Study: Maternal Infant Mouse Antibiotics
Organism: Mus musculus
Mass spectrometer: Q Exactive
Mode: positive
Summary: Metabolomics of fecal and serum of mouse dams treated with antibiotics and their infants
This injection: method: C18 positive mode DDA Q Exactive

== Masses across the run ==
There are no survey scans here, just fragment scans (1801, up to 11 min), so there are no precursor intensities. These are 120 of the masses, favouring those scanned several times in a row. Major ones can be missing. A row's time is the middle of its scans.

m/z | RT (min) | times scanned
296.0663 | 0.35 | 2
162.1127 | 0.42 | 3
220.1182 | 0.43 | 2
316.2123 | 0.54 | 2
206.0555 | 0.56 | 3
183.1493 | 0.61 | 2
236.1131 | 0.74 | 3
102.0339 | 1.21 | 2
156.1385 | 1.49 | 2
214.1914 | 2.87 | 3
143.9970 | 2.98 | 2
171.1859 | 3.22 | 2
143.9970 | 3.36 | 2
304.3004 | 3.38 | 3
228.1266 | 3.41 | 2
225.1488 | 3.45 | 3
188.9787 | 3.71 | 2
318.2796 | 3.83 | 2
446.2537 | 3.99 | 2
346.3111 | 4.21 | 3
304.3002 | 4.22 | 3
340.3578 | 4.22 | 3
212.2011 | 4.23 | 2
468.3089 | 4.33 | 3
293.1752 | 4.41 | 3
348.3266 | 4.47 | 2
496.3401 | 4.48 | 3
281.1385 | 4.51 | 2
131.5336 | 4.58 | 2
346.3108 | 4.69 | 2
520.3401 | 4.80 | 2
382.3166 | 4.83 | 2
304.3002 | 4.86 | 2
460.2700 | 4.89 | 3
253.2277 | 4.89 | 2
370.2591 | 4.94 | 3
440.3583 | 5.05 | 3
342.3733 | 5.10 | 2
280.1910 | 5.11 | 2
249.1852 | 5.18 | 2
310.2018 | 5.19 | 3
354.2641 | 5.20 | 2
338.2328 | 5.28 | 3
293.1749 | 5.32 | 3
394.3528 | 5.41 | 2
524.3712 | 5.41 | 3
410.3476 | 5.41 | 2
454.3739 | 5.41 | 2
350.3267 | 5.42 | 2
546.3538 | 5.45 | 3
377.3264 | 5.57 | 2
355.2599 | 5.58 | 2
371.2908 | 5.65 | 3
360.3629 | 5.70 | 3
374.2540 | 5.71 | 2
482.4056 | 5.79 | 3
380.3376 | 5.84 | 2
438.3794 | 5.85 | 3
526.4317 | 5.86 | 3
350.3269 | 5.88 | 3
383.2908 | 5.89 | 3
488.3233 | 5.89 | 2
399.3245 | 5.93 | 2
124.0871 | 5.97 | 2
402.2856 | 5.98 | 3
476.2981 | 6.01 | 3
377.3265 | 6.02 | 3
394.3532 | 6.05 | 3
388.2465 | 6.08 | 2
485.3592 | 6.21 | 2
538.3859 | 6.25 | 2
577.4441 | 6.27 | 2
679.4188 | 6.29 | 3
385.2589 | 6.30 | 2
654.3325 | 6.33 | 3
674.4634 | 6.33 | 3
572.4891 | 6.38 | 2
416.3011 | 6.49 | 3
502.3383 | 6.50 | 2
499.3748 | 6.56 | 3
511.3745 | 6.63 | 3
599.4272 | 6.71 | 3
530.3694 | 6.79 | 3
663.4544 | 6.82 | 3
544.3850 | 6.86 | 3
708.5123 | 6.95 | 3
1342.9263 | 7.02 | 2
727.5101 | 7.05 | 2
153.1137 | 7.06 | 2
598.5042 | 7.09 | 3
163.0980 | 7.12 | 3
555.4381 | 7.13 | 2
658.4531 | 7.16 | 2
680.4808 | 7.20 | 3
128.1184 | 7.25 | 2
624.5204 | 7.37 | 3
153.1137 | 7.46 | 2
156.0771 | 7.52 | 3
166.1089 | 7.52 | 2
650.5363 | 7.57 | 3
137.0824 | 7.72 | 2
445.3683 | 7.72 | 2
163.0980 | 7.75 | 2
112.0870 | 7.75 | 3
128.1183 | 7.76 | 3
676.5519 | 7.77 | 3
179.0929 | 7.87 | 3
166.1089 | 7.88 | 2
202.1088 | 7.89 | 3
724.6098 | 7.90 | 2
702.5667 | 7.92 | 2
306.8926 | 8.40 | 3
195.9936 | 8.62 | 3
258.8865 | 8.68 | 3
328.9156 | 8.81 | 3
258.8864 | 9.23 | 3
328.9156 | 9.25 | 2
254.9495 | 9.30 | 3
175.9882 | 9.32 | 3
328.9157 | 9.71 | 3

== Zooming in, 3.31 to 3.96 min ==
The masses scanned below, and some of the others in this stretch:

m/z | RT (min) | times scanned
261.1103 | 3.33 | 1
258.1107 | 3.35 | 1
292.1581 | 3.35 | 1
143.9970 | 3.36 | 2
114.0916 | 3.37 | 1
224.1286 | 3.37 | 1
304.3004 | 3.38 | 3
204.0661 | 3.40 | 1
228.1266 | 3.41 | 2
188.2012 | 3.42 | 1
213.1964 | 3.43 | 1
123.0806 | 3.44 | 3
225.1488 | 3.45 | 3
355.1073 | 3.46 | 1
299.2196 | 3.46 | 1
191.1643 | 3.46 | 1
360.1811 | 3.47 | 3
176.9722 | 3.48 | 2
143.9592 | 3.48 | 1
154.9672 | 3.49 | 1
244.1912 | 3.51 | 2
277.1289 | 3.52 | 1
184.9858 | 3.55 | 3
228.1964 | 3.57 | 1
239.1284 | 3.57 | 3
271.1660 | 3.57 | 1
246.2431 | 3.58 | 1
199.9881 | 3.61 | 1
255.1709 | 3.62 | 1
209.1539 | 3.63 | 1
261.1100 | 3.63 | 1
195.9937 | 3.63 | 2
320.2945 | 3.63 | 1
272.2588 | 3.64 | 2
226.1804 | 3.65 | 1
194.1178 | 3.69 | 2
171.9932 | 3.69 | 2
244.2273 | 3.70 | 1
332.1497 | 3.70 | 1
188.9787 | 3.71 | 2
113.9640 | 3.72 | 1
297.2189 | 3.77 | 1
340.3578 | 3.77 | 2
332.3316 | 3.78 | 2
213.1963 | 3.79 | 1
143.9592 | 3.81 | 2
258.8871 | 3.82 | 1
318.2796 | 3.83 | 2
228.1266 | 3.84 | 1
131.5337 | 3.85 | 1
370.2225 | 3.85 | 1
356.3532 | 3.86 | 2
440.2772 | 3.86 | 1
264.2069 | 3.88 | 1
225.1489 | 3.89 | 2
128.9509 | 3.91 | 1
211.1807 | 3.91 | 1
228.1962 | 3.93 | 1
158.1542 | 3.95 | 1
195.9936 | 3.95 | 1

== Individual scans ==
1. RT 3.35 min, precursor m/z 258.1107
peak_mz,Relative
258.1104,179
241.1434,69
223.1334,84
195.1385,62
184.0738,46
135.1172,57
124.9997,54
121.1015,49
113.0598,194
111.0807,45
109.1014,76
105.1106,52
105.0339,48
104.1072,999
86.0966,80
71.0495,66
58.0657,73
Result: Ion formula C8H21NO6P+; adduct and structure open. Likely class: Glycerophospholipids.
Peaks:
  58.0657 C3H8N+
  71.0495 C4H7O+
  86.0966 C5H12N+
  104.1072 C5H14NO+
  105.0339 C7H5O+
  109.1014 C8H13+
  111.0807 C7H11O+
  113.0598 C6H9O2+
  124.9997 C2H6O4P+
  184.0738 C5H15NO4P+
  258.1104 precursor

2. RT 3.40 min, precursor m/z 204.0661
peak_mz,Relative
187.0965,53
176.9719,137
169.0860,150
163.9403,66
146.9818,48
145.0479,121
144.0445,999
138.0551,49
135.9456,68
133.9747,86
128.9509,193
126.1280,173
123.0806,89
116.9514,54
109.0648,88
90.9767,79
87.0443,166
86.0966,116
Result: Ion C11H10NO3+, likely [M+H]+ of C11H9NO3; structure open.

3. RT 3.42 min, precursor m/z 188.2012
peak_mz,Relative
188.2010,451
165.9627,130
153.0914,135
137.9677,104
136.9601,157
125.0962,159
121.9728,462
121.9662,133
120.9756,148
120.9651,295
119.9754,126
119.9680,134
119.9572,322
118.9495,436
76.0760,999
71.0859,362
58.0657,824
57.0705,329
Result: Ion C11H26NO+, likely [M+H]+ of C11H25NO; structure open.

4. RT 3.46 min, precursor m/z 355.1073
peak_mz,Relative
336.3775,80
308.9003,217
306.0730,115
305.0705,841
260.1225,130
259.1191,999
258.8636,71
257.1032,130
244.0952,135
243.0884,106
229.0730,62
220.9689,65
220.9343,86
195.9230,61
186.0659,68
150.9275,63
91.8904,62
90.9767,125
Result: Ion C14H19N4O5S+, likely [M+H]+ of C14H18N4O5S; structure open.
Peaks:
  186.0659 C10H8N3O+
  243.0884 C12H11N4O2+
  244.0952 C12H12N4O2+•
  257.1032 C13H13N4O2+
  259.1191 C13H15N4O2+
  305.0705 C13H13N4O3S+

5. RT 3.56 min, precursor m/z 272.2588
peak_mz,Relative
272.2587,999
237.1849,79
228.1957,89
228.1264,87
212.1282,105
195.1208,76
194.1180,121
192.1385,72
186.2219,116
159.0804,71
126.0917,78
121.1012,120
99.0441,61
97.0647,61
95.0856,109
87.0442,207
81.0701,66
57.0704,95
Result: Tentative composition C16H34NO2+.

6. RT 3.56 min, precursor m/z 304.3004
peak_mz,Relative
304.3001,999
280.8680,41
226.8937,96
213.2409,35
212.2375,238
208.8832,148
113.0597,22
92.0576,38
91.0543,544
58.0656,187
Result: Benzododecinium, CCCCCCCCCCCC[N+](C)(C)Cc1ccccc1 or a close isomer (C21H38N, [M]+). Likely class: Benzene and substituted derivatives.
Candidates for C21H38N [M]+, with the chance of each:
  Benzododecinium, CCCCCCCCCCCC[N+](C)(C)Cc1ccccc1 48%
  something else 52%
Peaks:
  58.0656 C3H8N+
  91.0543 C7H7+
  212.2375 C14H30N+
  304.3001 precursor

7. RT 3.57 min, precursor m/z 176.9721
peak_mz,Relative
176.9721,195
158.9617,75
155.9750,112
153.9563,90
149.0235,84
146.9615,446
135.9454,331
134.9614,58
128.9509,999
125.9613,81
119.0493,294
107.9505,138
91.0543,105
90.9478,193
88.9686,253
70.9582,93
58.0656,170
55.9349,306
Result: Likely inorganic or metal-containing ion.

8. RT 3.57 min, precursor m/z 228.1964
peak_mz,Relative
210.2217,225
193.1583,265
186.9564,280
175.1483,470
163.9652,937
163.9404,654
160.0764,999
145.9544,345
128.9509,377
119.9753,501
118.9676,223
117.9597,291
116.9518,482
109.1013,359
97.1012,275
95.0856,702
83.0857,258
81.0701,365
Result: Ion formula C13H26NO2+; adduct and structure open.

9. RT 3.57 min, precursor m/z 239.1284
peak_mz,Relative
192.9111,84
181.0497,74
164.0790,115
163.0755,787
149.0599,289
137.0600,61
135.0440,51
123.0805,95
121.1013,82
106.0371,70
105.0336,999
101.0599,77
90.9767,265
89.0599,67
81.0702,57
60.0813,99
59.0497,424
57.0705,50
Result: Tentative composition C13H19O4+.
Peaks:
  57.0705 C4H9+
  59.0497 C3H7O+
  81.0702 C6H9+
  89.0599 C4H9O2+
  101.0599 C5H9O2+
  105.0336 C7H5O+
  121.1013 C9H13+
  123.0805 C8H11O+
  135.0440 C8H7O2+
  137.0600 C8H9O2+
  149.0599 C9H9O2+
  163.0755 C10H11O2+
  181.0497 C9H9O4+

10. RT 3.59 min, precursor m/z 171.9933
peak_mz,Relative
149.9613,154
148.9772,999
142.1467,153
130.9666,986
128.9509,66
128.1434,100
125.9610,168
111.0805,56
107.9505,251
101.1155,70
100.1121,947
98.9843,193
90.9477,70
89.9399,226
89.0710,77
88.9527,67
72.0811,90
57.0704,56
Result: Likely inorganic or metal-containing ion.

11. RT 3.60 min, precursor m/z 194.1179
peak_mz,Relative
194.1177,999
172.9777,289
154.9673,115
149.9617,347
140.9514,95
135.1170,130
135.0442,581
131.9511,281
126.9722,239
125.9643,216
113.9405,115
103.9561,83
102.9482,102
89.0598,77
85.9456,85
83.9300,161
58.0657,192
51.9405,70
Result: Ion formula C11H16NO2+; adduct and structure open. This scan alone may not settle the call.

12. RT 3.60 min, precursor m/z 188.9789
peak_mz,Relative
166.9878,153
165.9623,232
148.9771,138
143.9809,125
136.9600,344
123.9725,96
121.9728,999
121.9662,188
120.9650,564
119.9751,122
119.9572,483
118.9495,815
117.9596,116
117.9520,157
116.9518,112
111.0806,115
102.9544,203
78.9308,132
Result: Likely inorganic or metal-containing ion.

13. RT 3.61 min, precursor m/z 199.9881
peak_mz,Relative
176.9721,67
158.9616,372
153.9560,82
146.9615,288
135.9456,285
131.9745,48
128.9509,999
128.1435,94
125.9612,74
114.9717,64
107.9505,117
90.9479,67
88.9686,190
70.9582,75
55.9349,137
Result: Likely inorganic or metal-containing ion.

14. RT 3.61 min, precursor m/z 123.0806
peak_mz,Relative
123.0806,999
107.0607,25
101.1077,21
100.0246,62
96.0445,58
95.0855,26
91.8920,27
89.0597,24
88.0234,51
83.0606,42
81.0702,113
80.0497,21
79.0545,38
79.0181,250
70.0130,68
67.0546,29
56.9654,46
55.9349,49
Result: Ion formula C8H11O+; adduct and structure open. Possibly formed in the source.
Peaks:
  67.0546 C5H7+
  79.0181 C5H3O+
  79.0545 C6H7+
  81.0702 C6H9+
  95.0855 C7H11+
  123.0806 precursor

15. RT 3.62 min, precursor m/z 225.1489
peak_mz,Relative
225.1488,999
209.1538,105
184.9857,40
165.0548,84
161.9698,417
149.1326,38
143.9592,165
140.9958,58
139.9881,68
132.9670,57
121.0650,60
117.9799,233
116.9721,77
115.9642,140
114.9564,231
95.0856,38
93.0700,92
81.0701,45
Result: Ion formula C13H21O3+; adduct and structure open. This scan alone may not settle the call.

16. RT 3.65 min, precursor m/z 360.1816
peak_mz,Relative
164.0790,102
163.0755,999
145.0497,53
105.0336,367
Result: [M+NH4]+ of C20H22O5; best candidate, uncertain: Di(propylene glycol) dibenzoate, CC(COCC(C)OC(=O)c1ccccc1)OC(=O)c1ccccc1. Likely class: Benzene and substituted derivatives.
Candidates for C20H22O5 [M+NH4]+, with the chance of each:
  Di(propylene glycol) dibenzoate, CC(COCC(C)OC(=O)c1ccccc1)OC(=O)c1ccccc1 62%
  2-(2-benzoyloxypropoxy)propyl benzoate, CC(COC(=O)c1ccccc1)OCC(C)OC(=O)c1ccccc1 14%
  2-(1-benzoyloxypropan-2-yloxy)propyl benzoate, CC(COC(=O)c1ccccc1)OC(C)COC(=O)c1ccccc1 6%
  3-(3-benzoyloxypropoxy)propyl benzoate, O=C(OCCCOCCCOC(=O)c1ccccc1)c1ccccc1 4%
  something else 14%
Peaks:
  105.0336 C7H5O+
  145.0497 C6H9O4+
  163.0755 C10H11O2+

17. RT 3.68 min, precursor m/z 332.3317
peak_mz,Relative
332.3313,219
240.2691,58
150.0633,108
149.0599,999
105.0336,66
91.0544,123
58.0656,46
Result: Ion formula C23H42N+; adduct and structure open. Some main peaks are unassigned, so the spectrum may be mixed.

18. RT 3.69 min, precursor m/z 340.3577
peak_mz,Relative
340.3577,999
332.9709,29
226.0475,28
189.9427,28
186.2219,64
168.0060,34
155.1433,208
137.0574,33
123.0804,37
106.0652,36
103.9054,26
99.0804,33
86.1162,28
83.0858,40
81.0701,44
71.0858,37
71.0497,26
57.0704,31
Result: Tentative composition C22H46NO+.
Candidates for C22H45NO [M+H]+, with the chance of each:
  Docosanamide, CCCCCCCCCCCCCCCCCCCCCC(N)=O 13%
  something else 87%
Peaks:
  57.0704 C4H9+
  71.0497 C4H7O+
  71.0858 C5H11+
  81.0701 C6H9+
  83.0858 C6H11+
  99.0804 C6H11O+
  155.1433 C10H19O+
  186.2219 C12H28N+
  340.3577 precursor

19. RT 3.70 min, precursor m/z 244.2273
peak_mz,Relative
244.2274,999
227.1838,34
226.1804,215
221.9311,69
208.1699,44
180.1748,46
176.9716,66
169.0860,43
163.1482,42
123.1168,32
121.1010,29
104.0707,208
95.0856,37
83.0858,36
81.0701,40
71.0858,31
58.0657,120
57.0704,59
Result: Tentative composition C14H30NO2+.
Peaks:
  57.0704 C4H9+
  71.0858 C5H11+
  81.0701 C6H9+
  83.0858 C6H11+
  95.0856 C7H11+
  121.1010 C9H13+
  123.1168 C9H15+
  163.1482 C12H19+
  180.1748 C12H22N+
  244.2274 precursor

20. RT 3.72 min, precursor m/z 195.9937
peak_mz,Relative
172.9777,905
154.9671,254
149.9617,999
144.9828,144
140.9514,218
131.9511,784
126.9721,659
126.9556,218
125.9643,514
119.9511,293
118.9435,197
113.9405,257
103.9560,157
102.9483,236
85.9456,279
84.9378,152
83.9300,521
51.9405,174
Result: Likely inorganic or metal-containing ion.

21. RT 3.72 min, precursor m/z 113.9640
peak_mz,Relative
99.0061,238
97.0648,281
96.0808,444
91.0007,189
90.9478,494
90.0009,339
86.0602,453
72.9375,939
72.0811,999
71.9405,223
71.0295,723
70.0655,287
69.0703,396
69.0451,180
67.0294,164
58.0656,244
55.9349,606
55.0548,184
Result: Not annotated.

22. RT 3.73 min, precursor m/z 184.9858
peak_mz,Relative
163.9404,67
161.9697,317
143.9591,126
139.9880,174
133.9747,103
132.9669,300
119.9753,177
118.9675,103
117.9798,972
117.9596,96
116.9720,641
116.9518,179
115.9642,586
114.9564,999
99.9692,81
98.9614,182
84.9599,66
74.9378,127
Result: Likely inorganic or metal-containing ion.

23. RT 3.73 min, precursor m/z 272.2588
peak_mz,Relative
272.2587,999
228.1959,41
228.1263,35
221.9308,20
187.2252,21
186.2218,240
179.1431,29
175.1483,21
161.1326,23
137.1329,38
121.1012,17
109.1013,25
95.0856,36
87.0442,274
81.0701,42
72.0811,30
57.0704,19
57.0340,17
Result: Tentative composition C16H34NO2+. This scan alone may not settle the call.
Peaks:
  57.0340 C3H5O+
  57.0704 C4H9+
  72.0811 C4H10N+
  81.0701 C6H9+
  87.0442 C4H7O2+
  95.0856 C7H11+
  109.1013 C8H13+
  121.1012 C9H13+
  137.1329 C10H17+
  186.2218 C12H28N+
  228.1959 C13H26NO2+
  272.2587 precursor

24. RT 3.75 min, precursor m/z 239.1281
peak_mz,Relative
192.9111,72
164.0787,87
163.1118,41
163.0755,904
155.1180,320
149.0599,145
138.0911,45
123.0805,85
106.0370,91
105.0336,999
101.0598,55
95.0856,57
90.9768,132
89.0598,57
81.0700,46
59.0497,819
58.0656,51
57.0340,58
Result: Ion C13H19O4+, likely [M+H]+ of C13H18O4; structure open.
Candidates for C13H18O4 [M+H]+, with the chance of each:
  2-[2-(2-methoxyethoxy)ethoxy]-1-phenylethanone, COCCOCCOCC(=O)c1ccccc1 14%
  1-(2-hydroxypropoxy)propan-2-yl benzoate, CC(O)COCC(C)OC(=O)c1ccccc1 9%
  something else 77%
Peaks:
  57.0340 C3H5O+
  59.0497 C3H7O+
  81.0700 C6H9+
  89.0598 C4H9O2+
  95.0856 C7H11+
  101.0598 C5H9O2+
  105.0336 C7H5O+
  123.0805 C8H11O+
  149.0599 C9H9O2+
  163.0755 C10H11O2+
  163.1118 C11H15O+

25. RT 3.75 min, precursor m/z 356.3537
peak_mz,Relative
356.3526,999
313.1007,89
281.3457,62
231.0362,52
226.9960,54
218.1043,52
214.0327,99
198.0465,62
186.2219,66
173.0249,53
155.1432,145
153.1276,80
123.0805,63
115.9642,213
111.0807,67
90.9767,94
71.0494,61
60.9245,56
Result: Low-mass fragments fit 155.1432 C10H19O+, 153.1276 C10H17O+, 123.0805 C8H11O+, 111.0807 C7H11O+, 71.0494 C4H7O+.

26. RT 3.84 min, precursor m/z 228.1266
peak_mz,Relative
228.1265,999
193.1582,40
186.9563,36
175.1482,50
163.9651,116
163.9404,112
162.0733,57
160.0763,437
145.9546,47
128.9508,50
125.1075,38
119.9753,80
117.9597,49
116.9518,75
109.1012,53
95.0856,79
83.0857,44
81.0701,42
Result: Low-mass fragments fit 125.1075 C7H13N2+, 109.1012 C8H13+, 95.0856 C7H11+, 83.0857 C6H11+, 81.0701 C6H9+.

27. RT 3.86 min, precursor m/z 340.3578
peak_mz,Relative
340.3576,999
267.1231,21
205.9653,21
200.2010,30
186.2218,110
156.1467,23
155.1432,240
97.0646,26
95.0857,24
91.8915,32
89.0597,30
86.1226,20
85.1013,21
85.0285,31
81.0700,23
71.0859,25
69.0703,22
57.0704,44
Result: Tentative composition C22H46NO+.
Candidates for C22H45NO [M+H]+, with the chance of each:
  Docosanamide, CCCCCCCCCCCCCCCCCCCCCC(N)=O 13%
  something else 87%
Peaks:
  57.0704 C4H9+
  69.0703 C5H9+
  71.0859 C5H11+
  81.0700 C6H9+
  85.1013 C6H13+
  95.0857 C7H11+
  97.0646 C6H9O+
  155.1432 C10H19O+
  186.2218 C12H28N+
  200.2010 C12H26NO+
  340.3576 precursor

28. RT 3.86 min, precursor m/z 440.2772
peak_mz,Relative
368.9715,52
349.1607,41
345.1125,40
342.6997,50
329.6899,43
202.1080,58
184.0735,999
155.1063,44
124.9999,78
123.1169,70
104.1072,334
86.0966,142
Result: LPC 12:0, C20H42NO7P, [M+H]+; lysophosphatidylcholine by its class-specific fragments.
Peaks:
  86.0966 C5H12N+
  104.1072 C5H14NO+
  123.1169 C9H15+
  124.9999 C2H6O4P+
  155.1063 C9H15O2+
  184.0735 C5H15NO4P+
  202.1080 C9H16NO4+

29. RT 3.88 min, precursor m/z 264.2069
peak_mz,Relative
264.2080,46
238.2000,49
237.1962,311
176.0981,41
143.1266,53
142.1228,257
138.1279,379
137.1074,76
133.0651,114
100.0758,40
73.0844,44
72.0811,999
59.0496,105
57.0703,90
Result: Ion formula C15H26N3O+; adduct and structure open.
Peaks:
  57.0703 C4H9+
  59.0496 C3H7O+
  72.0811 C4H10N+
  100.0758 C5H10NO+
  133.0651 C9H9O+
  137.1074 C8H13N2+
  138.1279 C9H16N+
  142.1228 C8H16NO+
  237.1962 C14H25N2O+
  264.2080 precursor

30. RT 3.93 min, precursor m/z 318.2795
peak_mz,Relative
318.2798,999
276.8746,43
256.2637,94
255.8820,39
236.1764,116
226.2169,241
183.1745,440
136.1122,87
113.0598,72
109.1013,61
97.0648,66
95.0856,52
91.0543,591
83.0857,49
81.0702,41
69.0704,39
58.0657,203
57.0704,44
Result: Ion C21H36NO+, likely [M]+ of C21H36NO; structure open. Likely class: Benzene and substituted derivatives.
Peaks:
  57.0704 C4H9+
  58.0657 C3H8N+
  69.0704 C5H9+
  81.0702 C6H9+
  83.0857 C6H11+
  91.0543 C7H7+
  95.0856 C7H11+
  97.0648 C6H9O+
  109.1013 C8H13+
  136.1122 C9H14N+
  183.1745 C12H23O+
  226.2169 C14H28NO+
  318.2798 precursor

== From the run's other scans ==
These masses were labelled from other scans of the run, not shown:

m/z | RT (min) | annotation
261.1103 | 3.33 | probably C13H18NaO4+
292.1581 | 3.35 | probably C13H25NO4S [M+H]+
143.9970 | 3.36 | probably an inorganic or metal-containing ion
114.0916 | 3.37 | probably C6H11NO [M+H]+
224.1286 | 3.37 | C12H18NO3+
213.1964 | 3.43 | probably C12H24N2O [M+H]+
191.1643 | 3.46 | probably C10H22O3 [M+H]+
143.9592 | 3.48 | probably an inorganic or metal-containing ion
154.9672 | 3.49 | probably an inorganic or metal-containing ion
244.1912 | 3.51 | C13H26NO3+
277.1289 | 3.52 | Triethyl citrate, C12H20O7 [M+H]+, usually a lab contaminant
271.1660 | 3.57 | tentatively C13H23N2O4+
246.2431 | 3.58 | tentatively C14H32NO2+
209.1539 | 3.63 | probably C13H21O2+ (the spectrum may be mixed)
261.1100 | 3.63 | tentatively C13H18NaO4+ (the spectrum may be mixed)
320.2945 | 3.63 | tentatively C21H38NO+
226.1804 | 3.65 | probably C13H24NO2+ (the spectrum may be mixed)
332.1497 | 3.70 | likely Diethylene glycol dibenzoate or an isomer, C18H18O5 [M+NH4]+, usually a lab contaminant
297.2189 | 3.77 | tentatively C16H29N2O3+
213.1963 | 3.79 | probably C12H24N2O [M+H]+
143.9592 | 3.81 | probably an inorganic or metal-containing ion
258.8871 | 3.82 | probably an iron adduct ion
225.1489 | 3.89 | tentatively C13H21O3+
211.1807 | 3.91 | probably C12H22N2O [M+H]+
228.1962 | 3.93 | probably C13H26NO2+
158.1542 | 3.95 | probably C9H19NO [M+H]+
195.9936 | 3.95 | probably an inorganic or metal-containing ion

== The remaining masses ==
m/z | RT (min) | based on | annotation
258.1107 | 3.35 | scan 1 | C8H21NO6P+
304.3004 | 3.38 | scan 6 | Benzododecinium or an isomer, C21H38N [M]+, usually a lab contaminant
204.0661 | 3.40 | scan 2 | probably C11H9NO3 [M+H]+
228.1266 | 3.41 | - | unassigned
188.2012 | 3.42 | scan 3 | probably C11H25NO [M+H]+
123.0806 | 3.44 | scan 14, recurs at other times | C8H11O+ (perhaps background, or a peak's tail)
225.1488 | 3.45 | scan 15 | probably C13H21O3+
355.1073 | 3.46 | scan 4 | probably C14H18N4O5S [M+H]+
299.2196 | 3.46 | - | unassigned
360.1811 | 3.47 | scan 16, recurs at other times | tentatively Di(propylene glycol) dibenzoate, C20H22O5 [M+NH4]+, usually a lab contaminant (perhaps background, or a peak's tail)
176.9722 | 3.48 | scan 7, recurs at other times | probably an inorganic or metal-containing ion (perhaps background, or a peak's tail)
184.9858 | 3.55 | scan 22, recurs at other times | probably an inorganic or metal-containing ion (perhaps background, or a peak's tail)
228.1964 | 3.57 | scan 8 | probably C13H26NO2+
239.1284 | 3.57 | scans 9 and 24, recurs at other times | probably C13H18O4 [M+H]+ (perhaps background, or a peak's tail)
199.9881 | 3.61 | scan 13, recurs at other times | probably an inorganic or metal-containing ion (perhaps background, or a peak's tail)
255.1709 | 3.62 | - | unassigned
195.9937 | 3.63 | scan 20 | probably an inorganic or metal-containing ion
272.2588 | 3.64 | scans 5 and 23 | tentatively C16H34NO2+
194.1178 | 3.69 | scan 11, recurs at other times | probably C11H16NO2+ (perhaps background, or a peak's tail)
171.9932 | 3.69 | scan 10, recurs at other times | probably an inorganic or metal-containing ion (perhaps background, or a peak's tail)
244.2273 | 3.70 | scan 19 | tentatively C14H30NO2+
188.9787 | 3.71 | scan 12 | probably an inorganic or metal-containing ion
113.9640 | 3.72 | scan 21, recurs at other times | unassigned (perhaps background, or a peak's tail)
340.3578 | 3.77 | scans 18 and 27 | tentatively C22H46NO+
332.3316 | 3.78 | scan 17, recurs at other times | probably C23H42N+ (the spectrum may be mixed) (perhaps background, or a peak's tail)
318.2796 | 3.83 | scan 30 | probably C21H36NO [M]+
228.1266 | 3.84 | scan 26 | unassigned
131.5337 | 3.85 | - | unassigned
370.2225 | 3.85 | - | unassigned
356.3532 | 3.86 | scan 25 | unassigned
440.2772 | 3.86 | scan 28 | LPC 12:0, C20H42NO7P [M+H]+
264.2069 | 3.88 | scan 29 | C15H26N3O+
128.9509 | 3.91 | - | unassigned